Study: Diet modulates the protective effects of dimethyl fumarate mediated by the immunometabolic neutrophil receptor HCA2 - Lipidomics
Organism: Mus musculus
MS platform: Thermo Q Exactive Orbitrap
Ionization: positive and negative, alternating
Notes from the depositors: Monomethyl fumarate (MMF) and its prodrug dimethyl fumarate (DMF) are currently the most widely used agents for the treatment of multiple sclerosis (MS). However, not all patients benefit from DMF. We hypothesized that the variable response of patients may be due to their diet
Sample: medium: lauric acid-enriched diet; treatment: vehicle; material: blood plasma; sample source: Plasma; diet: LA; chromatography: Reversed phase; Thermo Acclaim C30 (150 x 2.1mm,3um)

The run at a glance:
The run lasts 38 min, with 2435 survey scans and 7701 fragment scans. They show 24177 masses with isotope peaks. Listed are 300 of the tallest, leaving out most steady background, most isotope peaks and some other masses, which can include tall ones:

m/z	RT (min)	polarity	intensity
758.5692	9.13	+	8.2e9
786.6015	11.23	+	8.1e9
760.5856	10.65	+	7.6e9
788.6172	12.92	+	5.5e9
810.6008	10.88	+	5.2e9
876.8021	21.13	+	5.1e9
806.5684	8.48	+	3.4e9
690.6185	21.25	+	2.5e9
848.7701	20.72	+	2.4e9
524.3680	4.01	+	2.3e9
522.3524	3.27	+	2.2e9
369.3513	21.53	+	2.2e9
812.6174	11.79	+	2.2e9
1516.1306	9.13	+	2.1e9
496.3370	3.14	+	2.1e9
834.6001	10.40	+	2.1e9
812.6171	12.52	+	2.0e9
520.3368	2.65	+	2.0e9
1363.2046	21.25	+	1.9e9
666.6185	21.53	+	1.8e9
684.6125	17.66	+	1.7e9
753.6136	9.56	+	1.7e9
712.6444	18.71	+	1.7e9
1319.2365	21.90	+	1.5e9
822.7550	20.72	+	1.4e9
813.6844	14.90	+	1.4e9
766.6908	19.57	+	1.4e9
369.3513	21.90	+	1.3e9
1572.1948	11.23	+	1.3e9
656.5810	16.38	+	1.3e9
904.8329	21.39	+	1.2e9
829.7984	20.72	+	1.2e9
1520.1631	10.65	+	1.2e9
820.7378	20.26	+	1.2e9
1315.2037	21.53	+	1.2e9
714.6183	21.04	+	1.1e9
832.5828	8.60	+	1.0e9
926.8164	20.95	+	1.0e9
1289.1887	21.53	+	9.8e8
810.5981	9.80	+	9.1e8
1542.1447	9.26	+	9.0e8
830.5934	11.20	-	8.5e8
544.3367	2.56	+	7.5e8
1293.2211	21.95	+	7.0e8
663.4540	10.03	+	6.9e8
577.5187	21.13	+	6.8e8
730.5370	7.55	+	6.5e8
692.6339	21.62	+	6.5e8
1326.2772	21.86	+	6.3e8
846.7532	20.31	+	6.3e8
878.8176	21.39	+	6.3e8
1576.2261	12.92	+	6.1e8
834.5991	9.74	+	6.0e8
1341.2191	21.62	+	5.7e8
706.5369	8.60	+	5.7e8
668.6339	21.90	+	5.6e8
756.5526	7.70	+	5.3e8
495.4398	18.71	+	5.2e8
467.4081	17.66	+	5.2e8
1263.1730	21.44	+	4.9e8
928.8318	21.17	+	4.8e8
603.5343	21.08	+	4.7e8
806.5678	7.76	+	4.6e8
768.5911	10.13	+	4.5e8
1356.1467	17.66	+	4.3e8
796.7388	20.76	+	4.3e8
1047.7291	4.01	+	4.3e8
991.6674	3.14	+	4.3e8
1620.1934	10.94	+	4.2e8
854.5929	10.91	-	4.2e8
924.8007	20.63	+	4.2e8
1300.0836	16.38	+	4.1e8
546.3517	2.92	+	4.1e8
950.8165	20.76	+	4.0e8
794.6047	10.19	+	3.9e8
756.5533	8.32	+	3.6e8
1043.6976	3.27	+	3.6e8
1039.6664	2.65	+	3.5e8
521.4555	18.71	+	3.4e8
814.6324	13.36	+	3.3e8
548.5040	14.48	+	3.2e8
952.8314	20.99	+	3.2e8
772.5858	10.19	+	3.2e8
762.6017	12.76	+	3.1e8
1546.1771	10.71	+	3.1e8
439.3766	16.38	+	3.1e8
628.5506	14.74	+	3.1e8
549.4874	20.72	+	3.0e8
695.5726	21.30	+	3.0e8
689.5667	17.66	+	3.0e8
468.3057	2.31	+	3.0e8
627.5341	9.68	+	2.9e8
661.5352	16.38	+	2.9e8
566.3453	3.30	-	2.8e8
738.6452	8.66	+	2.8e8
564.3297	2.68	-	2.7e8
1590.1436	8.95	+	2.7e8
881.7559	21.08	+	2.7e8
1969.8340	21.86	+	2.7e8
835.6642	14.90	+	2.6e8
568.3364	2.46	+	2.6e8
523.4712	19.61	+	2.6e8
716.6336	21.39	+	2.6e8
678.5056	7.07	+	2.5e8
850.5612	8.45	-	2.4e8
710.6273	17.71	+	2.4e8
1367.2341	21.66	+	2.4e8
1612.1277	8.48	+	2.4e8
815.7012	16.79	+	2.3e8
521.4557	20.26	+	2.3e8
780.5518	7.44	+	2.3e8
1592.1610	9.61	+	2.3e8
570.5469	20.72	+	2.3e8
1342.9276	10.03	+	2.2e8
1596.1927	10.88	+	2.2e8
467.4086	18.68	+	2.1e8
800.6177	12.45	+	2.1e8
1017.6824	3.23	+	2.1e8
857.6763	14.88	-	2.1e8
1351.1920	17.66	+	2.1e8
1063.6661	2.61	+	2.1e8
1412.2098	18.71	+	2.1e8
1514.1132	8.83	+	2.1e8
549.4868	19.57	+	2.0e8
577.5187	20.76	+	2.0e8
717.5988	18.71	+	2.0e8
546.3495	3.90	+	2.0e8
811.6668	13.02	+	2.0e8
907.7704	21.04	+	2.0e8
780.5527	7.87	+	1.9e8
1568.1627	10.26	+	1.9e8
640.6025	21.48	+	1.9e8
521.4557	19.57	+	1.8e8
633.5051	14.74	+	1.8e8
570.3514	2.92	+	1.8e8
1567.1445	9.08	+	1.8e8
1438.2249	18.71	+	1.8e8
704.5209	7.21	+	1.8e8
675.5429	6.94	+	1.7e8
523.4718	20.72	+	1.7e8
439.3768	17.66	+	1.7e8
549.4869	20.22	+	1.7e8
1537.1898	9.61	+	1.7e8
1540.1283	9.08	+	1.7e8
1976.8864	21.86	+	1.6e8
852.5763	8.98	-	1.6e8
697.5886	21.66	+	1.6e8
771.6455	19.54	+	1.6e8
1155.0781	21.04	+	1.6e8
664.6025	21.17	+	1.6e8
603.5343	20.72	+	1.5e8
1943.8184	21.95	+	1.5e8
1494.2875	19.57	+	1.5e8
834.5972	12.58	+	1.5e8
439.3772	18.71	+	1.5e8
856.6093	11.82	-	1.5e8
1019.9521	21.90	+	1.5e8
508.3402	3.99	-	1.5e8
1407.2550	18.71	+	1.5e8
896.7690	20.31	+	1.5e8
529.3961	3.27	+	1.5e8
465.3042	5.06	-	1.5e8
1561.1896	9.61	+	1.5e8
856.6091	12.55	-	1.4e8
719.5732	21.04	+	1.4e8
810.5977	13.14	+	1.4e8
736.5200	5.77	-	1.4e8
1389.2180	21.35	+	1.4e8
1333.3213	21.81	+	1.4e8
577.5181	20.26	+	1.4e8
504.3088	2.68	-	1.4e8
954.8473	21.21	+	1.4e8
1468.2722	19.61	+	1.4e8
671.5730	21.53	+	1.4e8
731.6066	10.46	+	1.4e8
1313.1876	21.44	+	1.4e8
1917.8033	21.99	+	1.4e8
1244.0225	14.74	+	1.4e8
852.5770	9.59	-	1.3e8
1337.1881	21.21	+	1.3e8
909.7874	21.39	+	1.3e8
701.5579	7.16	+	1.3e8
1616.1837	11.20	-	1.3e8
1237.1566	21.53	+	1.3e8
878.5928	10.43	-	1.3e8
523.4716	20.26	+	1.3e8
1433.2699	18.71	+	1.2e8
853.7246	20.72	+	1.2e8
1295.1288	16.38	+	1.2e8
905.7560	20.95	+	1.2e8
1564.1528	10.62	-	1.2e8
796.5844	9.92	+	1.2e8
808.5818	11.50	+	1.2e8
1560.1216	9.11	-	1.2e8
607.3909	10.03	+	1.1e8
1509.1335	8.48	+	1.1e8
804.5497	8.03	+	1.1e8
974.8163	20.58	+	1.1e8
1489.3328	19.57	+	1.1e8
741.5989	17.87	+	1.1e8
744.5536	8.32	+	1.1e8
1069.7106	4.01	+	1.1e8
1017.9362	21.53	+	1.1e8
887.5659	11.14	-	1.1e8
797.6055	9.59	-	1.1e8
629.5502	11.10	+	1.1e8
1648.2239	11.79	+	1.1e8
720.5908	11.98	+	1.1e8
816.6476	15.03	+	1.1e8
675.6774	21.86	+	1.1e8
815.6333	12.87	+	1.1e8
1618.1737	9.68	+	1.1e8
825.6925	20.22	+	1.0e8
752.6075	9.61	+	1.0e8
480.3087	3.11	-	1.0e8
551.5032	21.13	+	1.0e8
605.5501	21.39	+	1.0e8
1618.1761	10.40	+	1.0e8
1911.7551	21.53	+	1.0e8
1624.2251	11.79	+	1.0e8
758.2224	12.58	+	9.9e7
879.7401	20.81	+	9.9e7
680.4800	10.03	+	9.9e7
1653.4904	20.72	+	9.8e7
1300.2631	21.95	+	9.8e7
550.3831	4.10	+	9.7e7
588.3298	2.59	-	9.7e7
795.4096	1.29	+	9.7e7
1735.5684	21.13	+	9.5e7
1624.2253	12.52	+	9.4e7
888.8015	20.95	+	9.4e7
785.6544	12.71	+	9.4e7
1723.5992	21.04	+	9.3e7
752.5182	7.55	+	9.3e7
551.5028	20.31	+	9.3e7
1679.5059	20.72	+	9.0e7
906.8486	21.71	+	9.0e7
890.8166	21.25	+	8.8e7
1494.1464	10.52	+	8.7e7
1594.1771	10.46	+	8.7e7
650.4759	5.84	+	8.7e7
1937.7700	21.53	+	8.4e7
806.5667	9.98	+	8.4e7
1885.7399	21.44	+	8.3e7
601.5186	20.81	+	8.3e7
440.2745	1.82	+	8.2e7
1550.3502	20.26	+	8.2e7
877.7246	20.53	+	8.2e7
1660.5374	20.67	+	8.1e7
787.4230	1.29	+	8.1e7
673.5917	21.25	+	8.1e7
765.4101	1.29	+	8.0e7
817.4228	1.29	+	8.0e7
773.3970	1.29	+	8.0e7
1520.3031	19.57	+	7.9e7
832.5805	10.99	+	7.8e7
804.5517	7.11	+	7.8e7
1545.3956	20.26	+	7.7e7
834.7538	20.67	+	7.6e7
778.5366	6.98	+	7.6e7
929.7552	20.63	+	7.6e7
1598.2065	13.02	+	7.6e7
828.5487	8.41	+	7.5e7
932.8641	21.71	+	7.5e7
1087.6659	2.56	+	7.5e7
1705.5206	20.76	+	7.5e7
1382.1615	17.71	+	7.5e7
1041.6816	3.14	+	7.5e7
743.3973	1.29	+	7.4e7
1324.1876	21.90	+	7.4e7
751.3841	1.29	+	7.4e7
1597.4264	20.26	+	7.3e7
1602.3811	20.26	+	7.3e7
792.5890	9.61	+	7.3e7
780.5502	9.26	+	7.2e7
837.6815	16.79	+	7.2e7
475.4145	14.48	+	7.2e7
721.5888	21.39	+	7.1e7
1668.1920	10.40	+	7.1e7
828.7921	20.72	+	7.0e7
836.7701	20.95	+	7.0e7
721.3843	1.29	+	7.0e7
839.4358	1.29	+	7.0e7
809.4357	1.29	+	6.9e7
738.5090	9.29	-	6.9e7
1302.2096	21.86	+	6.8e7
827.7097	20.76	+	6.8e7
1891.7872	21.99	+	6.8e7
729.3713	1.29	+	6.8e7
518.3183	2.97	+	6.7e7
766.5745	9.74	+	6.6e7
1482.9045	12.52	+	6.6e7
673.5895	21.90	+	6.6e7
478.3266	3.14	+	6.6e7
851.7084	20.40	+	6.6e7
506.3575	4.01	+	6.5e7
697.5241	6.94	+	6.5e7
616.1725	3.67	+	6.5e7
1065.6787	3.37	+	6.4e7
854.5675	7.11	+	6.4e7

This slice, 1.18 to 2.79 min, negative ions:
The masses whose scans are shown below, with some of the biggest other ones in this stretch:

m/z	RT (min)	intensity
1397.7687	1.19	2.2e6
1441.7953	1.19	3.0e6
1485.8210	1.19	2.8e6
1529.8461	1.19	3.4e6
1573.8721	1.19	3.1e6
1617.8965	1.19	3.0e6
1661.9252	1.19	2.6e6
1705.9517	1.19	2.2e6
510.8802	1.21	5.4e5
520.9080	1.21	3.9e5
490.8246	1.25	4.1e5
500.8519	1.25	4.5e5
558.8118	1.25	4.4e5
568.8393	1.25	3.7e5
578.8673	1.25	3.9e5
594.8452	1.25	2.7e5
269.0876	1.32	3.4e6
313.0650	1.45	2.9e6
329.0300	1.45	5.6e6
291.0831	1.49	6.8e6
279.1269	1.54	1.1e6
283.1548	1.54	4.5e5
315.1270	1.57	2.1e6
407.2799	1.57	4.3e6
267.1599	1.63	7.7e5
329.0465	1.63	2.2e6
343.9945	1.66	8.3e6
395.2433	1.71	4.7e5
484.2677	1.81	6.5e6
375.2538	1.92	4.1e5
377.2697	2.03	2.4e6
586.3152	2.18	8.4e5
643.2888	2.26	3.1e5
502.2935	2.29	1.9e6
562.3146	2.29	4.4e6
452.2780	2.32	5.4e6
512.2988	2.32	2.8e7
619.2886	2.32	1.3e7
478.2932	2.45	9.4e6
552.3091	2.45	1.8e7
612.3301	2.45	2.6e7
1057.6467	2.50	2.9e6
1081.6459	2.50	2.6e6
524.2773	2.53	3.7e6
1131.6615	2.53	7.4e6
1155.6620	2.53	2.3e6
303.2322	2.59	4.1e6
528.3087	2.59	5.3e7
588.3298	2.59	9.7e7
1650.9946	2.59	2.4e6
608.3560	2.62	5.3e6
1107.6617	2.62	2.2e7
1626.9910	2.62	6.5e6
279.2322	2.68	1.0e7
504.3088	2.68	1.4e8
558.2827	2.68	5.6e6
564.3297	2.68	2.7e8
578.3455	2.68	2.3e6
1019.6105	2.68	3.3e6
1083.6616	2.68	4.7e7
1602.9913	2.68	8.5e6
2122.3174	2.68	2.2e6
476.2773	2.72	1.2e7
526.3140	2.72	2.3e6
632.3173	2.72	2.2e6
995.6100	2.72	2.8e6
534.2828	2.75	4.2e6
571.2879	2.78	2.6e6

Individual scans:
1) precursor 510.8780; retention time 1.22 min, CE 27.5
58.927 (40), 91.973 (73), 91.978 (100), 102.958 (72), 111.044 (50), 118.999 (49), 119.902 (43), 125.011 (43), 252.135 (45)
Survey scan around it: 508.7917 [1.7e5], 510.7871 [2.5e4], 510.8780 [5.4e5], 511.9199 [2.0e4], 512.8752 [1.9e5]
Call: Likely inorganic or metal-containing ion. A better scan would help confirm this. Confidence 0.78.

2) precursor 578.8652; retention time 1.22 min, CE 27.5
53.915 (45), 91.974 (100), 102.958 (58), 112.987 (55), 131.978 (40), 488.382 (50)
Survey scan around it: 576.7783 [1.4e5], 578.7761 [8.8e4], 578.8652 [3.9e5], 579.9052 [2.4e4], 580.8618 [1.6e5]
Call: Likely inorganic or metal-containing ion. Confidence 0.65.

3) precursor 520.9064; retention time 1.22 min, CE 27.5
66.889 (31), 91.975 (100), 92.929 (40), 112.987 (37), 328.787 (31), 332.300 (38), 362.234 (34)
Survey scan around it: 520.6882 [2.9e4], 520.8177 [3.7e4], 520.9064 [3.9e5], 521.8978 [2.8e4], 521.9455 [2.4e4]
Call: Likely inorganic or metal-containing ion. Confidence 0.65.

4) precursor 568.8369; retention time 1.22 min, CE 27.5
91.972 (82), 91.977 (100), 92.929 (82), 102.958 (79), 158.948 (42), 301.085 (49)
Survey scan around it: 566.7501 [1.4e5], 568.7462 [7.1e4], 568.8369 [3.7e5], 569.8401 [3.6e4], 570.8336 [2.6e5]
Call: Likely inorganic or metal-containing ion. Confidence 0.80.

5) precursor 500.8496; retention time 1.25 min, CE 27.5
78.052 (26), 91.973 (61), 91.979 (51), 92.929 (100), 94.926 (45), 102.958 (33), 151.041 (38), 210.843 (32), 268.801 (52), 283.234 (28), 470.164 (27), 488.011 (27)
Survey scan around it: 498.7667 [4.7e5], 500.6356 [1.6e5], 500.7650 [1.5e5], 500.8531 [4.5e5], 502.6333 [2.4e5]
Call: Likely inorganic or metal-containing ion. Confidence 0.80.

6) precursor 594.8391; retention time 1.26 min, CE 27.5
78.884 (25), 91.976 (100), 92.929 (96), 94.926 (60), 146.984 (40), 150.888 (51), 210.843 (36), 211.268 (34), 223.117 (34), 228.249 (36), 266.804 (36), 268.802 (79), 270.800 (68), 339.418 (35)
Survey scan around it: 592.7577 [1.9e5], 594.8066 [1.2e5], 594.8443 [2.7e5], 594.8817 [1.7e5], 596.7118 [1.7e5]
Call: Likely inorganic or metal-containing ion. Confidence 0.80. The spectrum may be mixed.

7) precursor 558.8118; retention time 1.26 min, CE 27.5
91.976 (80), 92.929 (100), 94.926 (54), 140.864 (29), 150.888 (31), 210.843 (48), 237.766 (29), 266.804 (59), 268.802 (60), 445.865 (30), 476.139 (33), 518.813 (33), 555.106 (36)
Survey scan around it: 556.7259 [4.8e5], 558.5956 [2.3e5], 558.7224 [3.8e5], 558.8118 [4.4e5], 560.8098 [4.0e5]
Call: Likely inorganic or metal-containing ion. Confidence 0.80. The spectrum may be mixed.

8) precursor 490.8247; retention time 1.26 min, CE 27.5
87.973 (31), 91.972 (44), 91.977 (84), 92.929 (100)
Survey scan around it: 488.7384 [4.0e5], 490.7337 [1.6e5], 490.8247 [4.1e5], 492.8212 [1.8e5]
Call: Likely inorganic or metal-containing ion. Confidence 0.80.

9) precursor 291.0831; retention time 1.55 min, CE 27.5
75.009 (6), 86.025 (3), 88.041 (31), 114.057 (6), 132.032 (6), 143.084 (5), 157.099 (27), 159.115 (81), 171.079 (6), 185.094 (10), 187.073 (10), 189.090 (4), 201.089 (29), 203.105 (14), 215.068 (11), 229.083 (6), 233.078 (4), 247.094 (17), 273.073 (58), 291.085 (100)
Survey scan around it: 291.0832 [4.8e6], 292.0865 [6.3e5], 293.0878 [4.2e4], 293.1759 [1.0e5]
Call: Neutral formula C10H16N2O8 ([M-H]-); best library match EDTA, SMILES O=C(O)CN(CCN(CC(=O)O)CC(=O)O)CC(=O)O.
Fragment ions: 291.085 precursor; 273.073 C10H13N2O7- loss of H2O; 247.094 C9H15N2O6- loss of CO2; 233.078 C8H13N2O6- loss of C2H2O2; 229.083 C9H13N2O5- loss of CH2O3; 215.068 C8H11N2O5- loss of C2H4O3; 203.105 C8H15N2O4- loss of C2O4; 201.089 C8H13N2O4- loss of C2H2O4; 189.090 C7H13N2O4-; 187.073 C7H11N2O4-; 185.094 C8H13N2O3-; 171.079 C7H11N2O3-; 159.115 C7H15N2O2-; 157.099 C7H13N2O2-; 143.084 C6H11N2O2-; 132.032 C4H6NO4-; 114.057 C5H8NO2-; 88.041 C3H6NO2-; 86.025 C3H4NO2-; 75.009 C2H3O3-

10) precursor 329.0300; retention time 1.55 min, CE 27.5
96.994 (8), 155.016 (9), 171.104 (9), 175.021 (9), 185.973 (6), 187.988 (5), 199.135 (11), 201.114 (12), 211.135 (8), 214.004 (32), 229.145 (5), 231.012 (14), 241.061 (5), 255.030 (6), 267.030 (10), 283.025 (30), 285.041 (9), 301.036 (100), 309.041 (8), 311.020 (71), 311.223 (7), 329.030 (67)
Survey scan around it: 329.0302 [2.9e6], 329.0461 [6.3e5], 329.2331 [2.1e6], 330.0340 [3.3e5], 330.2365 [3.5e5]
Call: The ion is C16H9O8-. Confidence 0.95.
Fragment ions: 329.030 precursor; 301.036 C15H9O7- loss of CO; 285.041 C15H9O6- loss of CO2; 96.994 C4HO3-

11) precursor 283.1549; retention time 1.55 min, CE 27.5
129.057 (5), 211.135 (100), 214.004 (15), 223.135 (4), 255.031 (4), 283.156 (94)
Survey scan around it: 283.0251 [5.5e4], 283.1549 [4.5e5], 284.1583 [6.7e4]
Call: The ion is C15H23O5-. Confidence 1.00.
Fragment ions: 283.156 precursor; 223.135 C13H19O3- loss of C2H4O2; 211.135 C12H19O3- loss of C3H4O2; 129.057 C6H9O3-

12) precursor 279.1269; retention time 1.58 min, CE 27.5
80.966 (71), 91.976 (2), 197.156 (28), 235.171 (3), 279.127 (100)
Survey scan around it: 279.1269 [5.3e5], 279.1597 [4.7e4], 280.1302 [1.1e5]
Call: The ion is C12H23O5S-. Confidence 0.99.
Fragment ions: 279.127 precursor; 197.156 C12H21O2- loss of H2O3S; 80.966 HO3S-

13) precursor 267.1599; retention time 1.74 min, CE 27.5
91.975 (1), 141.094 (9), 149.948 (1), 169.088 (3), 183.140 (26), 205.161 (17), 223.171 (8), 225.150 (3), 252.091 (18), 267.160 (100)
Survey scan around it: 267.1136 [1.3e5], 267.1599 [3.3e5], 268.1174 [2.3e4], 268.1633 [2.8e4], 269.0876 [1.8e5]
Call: Ion formula probably C15H23O4-. Confidence 0.71.
Fragment ions: 267.160 precursor; 225.150 C13H21O3- loss of C2H2O; 223.171 C14H23O2- loss of CO2; 205.161 C14H21O- loss of CH2O3; 183.140 C11H19O2- loss of C4H4O2; 169.088 C9H13O3- loss of C6H10O; 141.094 C8H13O2-

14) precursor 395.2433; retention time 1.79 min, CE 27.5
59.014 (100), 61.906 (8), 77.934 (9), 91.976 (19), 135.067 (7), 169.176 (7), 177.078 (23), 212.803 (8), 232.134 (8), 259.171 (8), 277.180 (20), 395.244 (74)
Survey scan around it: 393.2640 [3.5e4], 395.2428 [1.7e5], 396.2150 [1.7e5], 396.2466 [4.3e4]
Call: The ion is C22H35O6-. Confidence 1.00.
Fragment ions: 395.244 precursor; 277.180 C17H25O3-; 259.171 C17H23O2-; 177.078 C7H13O5-; 135.067 C5H11O4-; 59.014 C2H3O2-

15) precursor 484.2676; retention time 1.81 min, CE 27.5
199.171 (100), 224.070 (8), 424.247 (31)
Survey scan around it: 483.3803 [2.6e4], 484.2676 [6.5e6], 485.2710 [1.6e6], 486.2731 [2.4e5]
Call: Fragments are those of a lysophosphatidylcholine. Mass fits LPC 12:0, C20H42NO7P, as [M+HCOO]-.
Fragment ions: 424.247 C19H39NO7P- loss of C2H4O2; 224.070 C7H15NO5P-; 199.171 C12H23O2-

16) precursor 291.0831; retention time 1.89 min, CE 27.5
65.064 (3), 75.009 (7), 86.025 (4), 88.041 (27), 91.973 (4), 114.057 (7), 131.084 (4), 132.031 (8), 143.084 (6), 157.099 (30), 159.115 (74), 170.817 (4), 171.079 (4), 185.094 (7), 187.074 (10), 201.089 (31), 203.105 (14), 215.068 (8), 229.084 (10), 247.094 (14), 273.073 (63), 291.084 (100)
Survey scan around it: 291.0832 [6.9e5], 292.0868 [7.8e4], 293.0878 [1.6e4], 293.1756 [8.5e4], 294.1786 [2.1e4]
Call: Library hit: EDTA; C10H16N2O8; [M-H]-; O=C(O)CN(CCN(CC(=O)O)CC(=O)O)CC(=O)O.
Fragment ions: 291.084 precursor; 273.073 C10H13N2O7- loss of H2O; 247.094 C9H15N2O6- loss of CO2; 229.084 C9H13N2O5- loss of CH2O3; 215.068 C8H11N2O5- loss of C2H4O3; 203.105 C8H15N2O4- loss of C2O4; 201.089 C8H13N2O4- loss of C2H2O4; 187.074 C7H11N2O4-; 185.094 C8H13N2O3-; 171.079 C7H11N2O3-; 159.115 C7H15N2O2-; 157.099 C7H13N2O2-; 143.084 C6H11N2O2-; 132.031 C4H6NO4-; 131.084 C5H11N2O2-; 114.057 C5H8NO2-; 88.041 C3H6NO2-; 86.025 C3H4NO2-; 75.009 C2H3O3-

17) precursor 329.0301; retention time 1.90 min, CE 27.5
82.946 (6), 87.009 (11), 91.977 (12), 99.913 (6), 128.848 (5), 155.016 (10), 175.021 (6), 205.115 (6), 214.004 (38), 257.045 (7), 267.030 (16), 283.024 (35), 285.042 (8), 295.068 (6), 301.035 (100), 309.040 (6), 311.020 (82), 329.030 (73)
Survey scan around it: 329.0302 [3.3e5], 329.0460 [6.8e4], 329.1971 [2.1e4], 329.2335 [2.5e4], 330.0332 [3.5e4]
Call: The ion is C16H9O8-. Confidence 0.98.
Fragment ions: 329.030 precursor; 301.035 C15H9O7- loss of CO; 285.042 C15H9O6- loss of CO2; 257.045 C14H9O5- loss of C2O3

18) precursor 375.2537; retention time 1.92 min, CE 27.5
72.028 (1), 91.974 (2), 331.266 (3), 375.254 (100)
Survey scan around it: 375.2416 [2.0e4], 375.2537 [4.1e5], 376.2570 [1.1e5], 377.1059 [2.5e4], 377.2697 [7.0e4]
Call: Ion formula probably C23H35O4-. Confidence 0.84.
Candidates for C23H36O4 [M-H]-, with the chance of each: 7% CC(=CCOC(=O)CC(=O)O)CCC1C(C)=CCC2C(C)(C)CCCC12C; 3% C=C1CCC2C(C)(C)CCCC2(C)C1CCC(C)=CCOC(=O)CC(=O)O; 90% something else
Fragment ions: 375.254 precursor; 331.266 C22H35O2- loss of CO2

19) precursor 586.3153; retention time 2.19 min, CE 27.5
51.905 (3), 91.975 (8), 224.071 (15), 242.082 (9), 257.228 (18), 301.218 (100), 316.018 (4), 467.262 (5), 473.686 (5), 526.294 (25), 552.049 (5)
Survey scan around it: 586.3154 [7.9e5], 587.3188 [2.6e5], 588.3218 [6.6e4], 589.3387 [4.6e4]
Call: lysophosphatidylcholine; LPC 20:5; C28H48NO7P; [M+HCOO]-.
Fragment ions: 526.294 C27H45NO7P- loss of C2H4O2; 301.218 C20H29O2-; 257.228 C19H29-

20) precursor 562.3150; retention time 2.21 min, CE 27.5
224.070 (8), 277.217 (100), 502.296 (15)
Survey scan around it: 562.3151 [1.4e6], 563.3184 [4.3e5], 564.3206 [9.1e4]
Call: [M+HCOO]- of LPC 18:3, C26H48NO7P (rule-based lipid annotation). Double-bond position and branching are not determined.
Fragment ions: 502.296 C25H45NO7P- loss of C2H4O2; 277.217 C18H29O2-; 224.070 C7H15NO5P-

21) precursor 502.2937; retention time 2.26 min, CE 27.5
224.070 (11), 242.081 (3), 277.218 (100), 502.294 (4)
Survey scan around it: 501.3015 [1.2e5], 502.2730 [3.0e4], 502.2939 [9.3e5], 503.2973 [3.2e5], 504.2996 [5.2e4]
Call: Likely formula C25H46NO7P ([M-H]-, ion C25H45NO7P-). Confidence 0.99.
Candidates for C25H46NO7P [M-H]-, with the chance of each: 43% CCC=CCC=CCC=CCCCCCCCC(=O)OCC(O)COP(=O)(O)OCCN(C)C; 57% something else
Fragment ions: 502.294 precursor; 277.218 C18H29O2-; 224.070 C7H15NO5P-

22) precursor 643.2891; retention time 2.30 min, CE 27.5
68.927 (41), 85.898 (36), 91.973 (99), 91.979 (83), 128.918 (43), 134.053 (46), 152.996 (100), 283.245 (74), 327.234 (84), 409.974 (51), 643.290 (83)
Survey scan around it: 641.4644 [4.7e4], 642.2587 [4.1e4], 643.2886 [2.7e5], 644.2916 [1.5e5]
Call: Tentatively the lipid LPI 22:6 (C31H49O12P, [M-H]-). Some main peaks are unassigned, so the spectrum may be mixed.

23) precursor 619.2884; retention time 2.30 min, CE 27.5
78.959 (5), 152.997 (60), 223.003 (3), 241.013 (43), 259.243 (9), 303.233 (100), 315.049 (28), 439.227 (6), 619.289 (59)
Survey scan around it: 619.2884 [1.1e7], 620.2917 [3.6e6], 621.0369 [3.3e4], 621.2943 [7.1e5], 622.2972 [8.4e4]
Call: lysophosphatidylinositol; LPI 20:4; C29H49O12P; [M-H]-. The chain is known only by its carbons and double bonds.
Fragment ions: 619.289 precursor; 439.227 C23H36O6P-; 303.233 C20H31O2-; 259.243 C19H31-; 241.013 C6H10O8P-; 152.997 C3H6O5P-; 78.959 O3P-

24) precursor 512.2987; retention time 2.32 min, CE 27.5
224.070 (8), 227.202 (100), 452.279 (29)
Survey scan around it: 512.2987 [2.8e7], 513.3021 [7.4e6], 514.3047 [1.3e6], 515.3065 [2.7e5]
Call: LPC 14:0, C22H46NO7P, [M+HCOO]-; lysophosphatidylcholine by its class-specific fragments. Branching and the place of the chain on the backbone are not determined.
Fragment ions: 452.279 C21H43NO7P- loss of C2H4O2; 227.202 C14H27O2-; 224.070 C7H15NO5P-

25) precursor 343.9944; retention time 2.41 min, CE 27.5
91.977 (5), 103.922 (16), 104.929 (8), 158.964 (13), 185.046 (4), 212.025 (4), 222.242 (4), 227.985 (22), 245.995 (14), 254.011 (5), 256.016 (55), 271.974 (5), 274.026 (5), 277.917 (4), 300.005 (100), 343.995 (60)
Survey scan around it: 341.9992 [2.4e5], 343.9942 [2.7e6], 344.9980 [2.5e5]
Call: Neutral losses: CO2 to 300.005.

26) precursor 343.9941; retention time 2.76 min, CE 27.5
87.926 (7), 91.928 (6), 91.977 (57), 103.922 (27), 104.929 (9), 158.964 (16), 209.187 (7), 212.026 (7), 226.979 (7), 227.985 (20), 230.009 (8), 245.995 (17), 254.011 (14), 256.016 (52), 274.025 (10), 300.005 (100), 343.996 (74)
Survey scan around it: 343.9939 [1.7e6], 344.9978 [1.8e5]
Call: Neutral losses: CO2 to 300.005.

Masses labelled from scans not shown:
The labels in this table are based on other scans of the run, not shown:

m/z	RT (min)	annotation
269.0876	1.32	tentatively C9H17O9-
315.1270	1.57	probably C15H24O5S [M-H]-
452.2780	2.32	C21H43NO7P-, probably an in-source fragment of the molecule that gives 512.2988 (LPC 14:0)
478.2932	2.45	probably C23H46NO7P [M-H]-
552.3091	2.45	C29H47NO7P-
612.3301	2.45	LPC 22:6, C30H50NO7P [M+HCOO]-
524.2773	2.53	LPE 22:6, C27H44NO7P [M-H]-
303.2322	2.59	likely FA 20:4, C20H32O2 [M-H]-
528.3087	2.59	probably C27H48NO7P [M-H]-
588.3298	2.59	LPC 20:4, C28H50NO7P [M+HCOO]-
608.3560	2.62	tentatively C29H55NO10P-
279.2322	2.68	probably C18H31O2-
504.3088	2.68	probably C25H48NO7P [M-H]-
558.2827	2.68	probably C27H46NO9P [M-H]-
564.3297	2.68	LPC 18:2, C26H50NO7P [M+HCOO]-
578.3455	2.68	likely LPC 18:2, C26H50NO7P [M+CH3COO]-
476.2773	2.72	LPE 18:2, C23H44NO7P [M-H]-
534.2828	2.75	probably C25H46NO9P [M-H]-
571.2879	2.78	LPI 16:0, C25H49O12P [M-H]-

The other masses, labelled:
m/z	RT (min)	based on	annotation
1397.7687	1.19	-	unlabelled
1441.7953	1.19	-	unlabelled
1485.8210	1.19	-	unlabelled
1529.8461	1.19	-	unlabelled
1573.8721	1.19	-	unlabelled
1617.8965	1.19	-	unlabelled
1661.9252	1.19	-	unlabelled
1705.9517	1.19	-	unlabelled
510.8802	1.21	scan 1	probably an inorganic or metal-containing ion
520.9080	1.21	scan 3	probably an inorganic or metal-containing ion
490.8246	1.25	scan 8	probably an inorganic or metal-containing ion
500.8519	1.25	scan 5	probably an inorganic or metal-containing ion
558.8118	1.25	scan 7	probably an inorganic or metal-containing ion
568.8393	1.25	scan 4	probably an inorganic or metal-containing ion
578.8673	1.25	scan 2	probably an inorganic or metal-containing ion
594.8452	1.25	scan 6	probably an inorganic or metal-containing ion
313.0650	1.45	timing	probably [M+Na-2H]- of the molecule that gives 291.0831 (putatively EDTA), usually a lab contaminant
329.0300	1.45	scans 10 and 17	C16H9O8-
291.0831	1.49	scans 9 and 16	putatively EDTA, C10H16N2O8 [M-H]-, usually a lab contaminant
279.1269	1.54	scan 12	C12H23O5S-
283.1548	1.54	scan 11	C15H23O5-
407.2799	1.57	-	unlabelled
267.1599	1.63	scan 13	tentatively C15H23O4-
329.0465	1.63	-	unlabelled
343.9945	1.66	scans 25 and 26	unlabelled
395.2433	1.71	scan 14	C22H35O6-
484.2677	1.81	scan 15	LPC 12:0, C20H42NO7P [M+HCOO]-
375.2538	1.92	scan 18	tentatively C23H35O4-
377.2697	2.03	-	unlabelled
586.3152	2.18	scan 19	LPC 20:5, C28H48NO7P [M+HCOO]-
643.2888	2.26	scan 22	tentatively LPI 22:6, C31H49O12P [M-H]- (the spectrum may be mixed)
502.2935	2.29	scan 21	probably C25H46NO7P [M-H]-
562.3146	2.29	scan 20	LPC 18:3, C26H48NO7P [M+HCOO]-
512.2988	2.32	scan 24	LPC 14:0, C22H46NO7P [M+HCOO]-
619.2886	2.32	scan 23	LPI 20:4, C29H49O12P [M-H]-
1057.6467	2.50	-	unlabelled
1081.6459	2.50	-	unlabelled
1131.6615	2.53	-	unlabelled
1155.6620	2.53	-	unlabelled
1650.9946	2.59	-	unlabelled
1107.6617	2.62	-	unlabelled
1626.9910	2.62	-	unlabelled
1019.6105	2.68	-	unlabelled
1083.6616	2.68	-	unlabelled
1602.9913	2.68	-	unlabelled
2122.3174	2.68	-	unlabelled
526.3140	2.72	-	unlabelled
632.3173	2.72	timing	probably [M+HCOO+HCOONa]- of the molecule that gives 564.3297 (LPC 18:2)
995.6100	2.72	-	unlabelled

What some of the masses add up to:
- At 1.49 min, 2 masses probably come from one molecule, putatively EDTA (C10H16N2O8), usually a lab contaminant: 291.0831 [M-H]- and 313.0650 [M+Na-2H]-.
- At 2.32 min, 2 masses probably come from one molecule, LPC 14:0 (C22H46NO7P): 512.2988 [M+HCOO]- and 452.2780 fragment.
- At 2.68 min, 2 masses probably come from one molecule, LPC 18:2 (C26H50NO7P): 564.3297 [M+HCOO]- and 632.3173 [M+HCOO+HCOONa]-.